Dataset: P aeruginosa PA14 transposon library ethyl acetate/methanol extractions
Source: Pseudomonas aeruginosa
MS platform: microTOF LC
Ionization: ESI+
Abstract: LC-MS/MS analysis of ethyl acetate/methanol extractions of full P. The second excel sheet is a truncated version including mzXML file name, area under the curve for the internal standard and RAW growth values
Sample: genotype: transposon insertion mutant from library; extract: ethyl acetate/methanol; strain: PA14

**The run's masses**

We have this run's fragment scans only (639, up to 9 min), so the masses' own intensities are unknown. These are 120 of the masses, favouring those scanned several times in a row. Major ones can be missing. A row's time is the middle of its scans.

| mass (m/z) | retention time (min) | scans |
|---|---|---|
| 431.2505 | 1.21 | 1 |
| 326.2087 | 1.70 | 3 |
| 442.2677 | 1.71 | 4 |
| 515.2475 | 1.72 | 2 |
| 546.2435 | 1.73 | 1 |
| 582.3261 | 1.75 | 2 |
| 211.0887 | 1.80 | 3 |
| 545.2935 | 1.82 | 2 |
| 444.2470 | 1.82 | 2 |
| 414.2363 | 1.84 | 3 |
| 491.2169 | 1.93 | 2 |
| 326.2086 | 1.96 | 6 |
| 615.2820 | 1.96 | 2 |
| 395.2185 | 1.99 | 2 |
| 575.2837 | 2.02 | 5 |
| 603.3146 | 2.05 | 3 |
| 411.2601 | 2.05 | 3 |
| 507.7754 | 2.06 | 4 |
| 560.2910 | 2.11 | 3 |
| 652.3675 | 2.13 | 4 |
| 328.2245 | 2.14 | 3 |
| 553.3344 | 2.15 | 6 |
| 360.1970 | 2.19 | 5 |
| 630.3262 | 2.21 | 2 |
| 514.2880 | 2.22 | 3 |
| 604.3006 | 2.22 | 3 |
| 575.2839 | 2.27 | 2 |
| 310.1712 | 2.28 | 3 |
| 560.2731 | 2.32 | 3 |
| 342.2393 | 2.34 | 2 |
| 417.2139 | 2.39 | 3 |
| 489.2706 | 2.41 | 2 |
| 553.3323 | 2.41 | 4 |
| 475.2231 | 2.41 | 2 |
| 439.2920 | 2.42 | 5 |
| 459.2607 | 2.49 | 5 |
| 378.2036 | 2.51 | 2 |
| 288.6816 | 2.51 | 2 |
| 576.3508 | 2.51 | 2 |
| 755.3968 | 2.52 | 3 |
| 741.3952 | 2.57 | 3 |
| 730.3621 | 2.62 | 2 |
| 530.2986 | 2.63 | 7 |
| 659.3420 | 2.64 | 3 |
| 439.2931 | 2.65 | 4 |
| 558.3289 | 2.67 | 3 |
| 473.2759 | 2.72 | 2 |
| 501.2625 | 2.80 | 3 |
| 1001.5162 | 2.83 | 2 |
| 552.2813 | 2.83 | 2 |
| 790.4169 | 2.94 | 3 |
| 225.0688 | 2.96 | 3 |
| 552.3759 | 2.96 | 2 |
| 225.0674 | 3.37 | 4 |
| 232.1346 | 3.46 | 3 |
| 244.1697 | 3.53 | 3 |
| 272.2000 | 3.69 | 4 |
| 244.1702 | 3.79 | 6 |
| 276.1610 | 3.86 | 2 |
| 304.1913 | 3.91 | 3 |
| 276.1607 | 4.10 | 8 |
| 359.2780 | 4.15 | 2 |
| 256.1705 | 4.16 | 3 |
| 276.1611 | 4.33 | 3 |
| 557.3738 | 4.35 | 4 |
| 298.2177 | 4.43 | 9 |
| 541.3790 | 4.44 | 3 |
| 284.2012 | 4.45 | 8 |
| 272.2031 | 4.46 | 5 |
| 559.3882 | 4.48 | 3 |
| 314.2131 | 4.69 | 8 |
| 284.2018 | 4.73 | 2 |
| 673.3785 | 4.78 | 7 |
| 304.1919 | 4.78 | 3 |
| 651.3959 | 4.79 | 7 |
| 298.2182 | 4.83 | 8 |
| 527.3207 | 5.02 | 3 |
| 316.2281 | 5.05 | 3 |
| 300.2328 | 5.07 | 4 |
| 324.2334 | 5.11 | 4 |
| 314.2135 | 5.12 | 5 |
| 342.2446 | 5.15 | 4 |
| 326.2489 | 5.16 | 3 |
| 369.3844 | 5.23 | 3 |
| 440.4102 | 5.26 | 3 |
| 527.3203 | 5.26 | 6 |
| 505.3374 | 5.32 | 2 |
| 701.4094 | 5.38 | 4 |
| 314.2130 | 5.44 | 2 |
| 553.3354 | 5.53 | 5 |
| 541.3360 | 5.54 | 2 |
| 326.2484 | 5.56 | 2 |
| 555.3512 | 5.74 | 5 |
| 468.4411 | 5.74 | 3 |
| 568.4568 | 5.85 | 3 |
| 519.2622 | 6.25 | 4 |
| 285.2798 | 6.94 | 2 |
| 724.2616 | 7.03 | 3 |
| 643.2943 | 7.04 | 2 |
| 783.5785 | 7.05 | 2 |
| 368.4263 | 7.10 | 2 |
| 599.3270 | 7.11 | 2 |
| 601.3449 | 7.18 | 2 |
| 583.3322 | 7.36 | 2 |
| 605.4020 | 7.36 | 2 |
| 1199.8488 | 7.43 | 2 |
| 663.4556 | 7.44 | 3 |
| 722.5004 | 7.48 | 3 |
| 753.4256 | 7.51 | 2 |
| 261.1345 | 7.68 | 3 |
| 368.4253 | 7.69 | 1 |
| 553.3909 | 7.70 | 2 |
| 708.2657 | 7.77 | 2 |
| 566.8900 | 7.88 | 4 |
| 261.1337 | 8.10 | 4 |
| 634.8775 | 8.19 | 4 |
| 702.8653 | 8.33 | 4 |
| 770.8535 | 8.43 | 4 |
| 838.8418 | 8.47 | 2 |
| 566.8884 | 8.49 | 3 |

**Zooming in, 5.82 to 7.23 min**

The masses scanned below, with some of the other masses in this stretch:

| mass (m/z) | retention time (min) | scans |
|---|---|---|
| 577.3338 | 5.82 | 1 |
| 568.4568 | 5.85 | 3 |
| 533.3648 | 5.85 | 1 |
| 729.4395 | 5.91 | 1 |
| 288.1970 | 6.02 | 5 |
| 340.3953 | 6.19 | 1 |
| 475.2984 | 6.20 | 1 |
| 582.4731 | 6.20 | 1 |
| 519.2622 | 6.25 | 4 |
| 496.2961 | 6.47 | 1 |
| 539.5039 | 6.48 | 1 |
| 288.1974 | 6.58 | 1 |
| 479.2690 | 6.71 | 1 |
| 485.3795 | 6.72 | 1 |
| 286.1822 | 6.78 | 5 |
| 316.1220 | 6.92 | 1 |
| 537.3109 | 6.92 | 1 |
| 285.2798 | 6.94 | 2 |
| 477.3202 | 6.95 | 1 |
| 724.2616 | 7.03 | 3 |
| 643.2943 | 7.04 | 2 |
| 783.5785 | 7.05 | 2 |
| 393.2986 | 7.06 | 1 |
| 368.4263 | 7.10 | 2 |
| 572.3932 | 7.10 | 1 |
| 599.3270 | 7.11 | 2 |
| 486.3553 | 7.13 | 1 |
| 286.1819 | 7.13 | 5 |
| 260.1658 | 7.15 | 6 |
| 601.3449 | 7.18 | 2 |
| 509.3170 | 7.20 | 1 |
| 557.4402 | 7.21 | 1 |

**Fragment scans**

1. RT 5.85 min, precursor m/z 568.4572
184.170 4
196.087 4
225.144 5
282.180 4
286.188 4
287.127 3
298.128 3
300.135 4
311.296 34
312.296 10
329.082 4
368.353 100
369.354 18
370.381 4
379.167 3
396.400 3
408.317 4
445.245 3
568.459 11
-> Ion C33H62NO6+, likely [M+H]+ of C33H61NO6; structure open. This scan alone may not settle the call.
Candidates for C33H61NO6 [M+H]+, with the chance of each:
15% CCCCCCCCCCCCCCCCCC(=O)OCCN1C(C)(C)CC(OC(=O)CCC(=O)O)CC1(C)C (in silico)
85% other

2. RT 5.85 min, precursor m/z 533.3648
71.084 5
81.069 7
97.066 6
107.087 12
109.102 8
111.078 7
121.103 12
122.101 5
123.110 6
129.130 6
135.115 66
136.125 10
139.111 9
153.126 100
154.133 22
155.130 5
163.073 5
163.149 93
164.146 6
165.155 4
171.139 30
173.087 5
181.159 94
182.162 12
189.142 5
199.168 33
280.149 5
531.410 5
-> Tentative composition C28H53O9+. This scan alone may not settle the call.
Candidates for C28H52O9 [M+H]+, with the chance of each:
17% CCCCCCCCCC(CC(=O)O)OC(=O)CC(CCCCCCC)OC1OC(C)C(O)C(O)C1O
14% CCCCCCCCCC(CC(=O)OC(CCCCCCC)CC(=O)O)OC1OC(C)C(O)C(O)C1O
69% other

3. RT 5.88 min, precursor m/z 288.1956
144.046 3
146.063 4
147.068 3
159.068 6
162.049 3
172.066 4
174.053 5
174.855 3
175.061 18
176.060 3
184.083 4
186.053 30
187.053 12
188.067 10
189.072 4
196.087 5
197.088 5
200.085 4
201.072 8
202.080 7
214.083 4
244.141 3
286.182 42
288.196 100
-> Tentative composition C18H26NO2+. This scan alone may not settle the call.

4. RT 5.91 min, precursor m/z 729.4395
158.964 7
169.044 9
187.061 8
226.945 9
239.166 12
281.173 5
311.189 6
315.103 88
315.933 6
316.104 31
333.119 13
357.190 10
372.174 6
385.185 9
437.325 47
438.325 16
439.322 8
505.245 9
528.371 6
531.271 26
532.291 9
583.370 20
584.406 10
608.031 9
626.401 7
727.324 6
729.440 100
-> Ion C36H66NaO13+, likely [M+Na]+ of C36H66O13; structure open. This scan alone may not settle the call.
Candidates for C36H66O13 [M+Na]+, with the chance of each:
35% CCCCCCCCCC(CC(=O)O)OC(=O)CC(CCCCCCCCC)OC1OC(C)C(O)C(O)C1OC1OC(C)C(O)C(O)C1O
65% other

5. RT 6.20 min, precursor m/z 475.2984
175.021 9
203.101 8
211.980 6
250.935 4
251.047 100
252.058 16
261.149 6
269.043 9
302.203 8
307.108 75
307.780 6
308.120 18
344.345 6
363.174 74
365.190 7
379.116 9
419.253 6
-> Ion C28H44O4P+, likely [M+H]+ of C28H43O4P; structure open.

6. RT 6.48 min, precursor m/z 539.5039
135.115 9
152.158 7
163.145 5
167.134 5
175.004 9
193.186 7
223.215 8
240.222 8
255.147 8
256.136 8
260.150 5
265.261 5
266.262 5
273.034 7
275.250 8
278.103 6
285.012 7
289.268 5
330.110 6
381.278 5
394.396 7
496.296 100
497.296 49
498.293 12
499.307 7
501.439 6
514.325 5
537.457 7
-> Tentative composition C34H67O4+. This scan alone may not settle the call. Some main peaks are unassigned, so the spectrum may be mixed.

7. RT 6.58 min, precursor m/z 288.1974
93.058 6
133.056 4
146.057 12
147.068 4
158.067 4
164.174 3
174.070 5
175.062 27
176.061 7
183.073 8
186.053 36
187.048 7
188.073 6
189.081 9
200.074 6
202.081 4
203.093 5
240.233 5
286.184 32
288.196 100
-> Tentative composition C18H26NO2+. This scan alone may not settle the call.

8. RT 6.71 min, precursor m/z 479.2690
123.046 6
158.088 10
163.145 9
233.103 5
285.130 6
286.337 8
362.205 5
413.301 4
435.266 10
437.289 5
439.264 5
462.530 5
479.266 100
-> Tentative composition C28H41NaO3P+. This ion alone may not settle the call.

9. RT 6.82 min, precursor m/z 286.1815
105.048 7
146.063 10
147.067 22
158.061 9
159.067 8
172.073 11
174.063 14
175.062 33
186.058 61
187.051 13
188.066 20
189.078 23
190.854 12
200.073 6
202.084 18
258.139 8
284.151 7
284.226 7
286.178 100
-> Tentative composition C18H24NO2+.

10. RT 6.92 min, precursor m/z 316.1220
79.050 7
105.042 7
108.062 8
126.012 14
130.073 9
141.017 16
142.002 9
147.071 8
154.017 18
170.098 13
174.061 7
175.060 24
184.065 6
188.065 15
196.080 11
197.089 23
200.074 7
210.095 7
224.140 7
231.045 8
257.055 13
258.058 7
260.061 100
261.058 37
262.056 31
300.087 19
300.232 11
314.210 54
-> Tentatively Bumetrizole, Cc1cc(-n2nc3ccc(Cl)cc3n2)c(O)c(C(C)(C)C)c1 (C17H18ClN3O, [M+H]+).

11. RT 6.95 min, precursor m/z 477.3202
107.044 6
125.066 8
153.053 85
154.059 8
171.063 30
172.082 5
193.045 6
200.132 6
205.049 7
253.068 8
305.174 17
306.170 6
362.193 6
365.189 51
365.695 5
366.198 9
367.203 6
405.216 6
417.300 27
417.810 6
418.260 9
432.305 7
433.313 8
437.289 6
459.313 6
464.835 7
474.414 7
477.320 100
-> Ion C26H46NaO6+, likely [M+Na]+ of C26H46O6; structure open. This scan alone may not settle the call.

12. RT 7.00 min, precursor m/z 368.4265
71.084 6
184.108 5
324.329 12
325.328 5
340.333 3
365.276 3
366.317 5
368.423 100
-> Tentative composition C25H54N+. This scan alone may not settle the call.

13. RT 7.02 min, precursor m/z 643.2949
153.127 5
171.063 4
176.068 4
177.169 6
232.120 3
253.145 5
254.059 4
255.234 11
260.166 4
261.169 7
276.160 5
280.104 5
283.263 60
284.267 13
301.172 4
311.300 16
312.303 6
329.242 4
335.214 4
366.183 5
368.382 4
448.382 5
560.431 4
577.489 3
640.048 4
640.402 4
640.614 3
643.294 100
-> Ion C33H50NaO7P2+, likely [M+Na]+ of C33H50O7P2; structure open. This ion alone may not settle the call.

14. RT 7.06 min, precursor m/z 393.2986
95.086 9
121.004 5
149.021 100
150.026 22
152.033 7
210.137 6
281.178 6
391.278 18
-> Ion C22H42NaO4+, likely [M+Na]+ of C22H42O4; structure open.
Candidates for C22H42O4 [M+Na]+, with the chance of each:
22% Dioctyl adipate, CCCCCCCCOC(=O)CCCCC(=O)OCCCCCCCC
78% other

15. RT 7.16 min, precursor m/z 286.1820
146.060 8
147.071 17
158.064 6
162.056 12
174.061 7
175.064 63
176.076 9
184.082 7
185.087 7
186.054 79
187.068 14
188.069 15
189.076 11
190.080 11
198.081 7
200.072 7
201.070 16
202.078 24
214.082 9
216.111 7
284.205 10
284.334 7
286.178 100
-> Likely calcium adduct ion: CaC15H29NNa+.

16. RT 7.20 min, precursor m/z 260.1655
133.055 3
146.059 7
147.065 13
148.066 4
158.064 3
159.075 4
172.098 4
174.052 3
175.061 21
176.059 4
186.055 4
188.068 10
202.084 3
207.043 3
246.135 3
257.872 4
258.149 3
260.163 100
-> Tentative composition C16H22NO2+.

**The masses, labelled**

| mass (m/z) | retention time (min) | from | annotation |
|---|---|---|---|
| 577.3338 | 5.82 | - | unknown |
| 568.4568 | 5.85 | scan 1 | probably C33H61NO6 [M+H]+ |
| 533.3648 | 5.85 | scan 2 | tentatively C28H53O9+ |
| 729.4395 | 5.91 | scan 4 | probably C36H66O13 [M+Na]+ |
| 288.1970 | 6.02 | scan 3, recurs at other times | tentatively C18H26NO2+ (perhaps background, or a peak's tail) |
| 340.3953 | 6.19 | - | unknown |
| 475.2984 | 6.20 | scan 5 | probably C28H43O4P [M+H]+ |
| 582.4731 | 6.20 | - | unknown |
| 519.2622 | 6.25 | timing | probably [M+2Na-H]+ of the molecule that gives 475.2984 (C28H43O4P) |
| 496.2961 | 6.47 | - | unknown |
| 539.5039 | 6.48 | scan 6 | tentatively C34H67O4+ (the spectrum may be mixed) |
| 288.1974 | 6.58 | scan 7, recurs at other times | tentatively C18H26NO2+ (perhaps background, or a peak's tail) |
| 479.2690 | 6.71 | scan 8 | tentatively C28H41NaO3P+ |
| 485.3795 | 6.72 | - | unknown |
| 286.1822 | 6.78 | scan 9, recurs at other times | tentatively C18H24NO2+ (perhaps background, or a peak's tail) |
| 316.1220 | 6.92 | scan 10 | tentatively Bumetrizole, C17H18ClN3O [M+H]+, usually a lab contaminant |
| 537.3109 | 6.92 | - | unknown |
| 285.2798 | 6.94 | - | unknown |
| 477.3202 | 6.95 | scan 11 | probably C26H46O6 [M+Na]+ |
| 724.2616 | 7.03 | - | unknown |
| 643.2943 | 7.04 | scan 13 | probably C33H50O7P2 [M+Na]+ |
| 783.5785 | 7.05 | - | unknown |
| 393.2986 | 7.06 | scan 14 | probably C22H42O4 [M+Na]+ |
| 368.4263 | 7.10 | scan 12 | tentatively C25H54N+ |
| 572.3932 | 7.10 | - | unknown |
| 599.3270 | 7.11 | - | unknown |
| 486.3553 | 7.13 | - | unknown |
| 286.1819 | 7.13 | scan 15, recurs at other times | probably a calcium adduct ion (perhaps background, or a peak's tail) |
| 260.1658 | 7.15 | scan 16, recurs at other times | tentatively C16H22NO2+ (perhaps background, or a peak's tail) |
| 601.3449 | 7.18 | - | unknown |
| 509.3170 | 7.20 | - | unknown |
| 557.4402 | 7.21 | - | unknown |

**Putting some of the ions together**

- At 6.20 min, 2 masses probably come from one molecule, C28H43O4P: 475.2984 [M+H]+ and 519.2622 [M+2Na-H]+.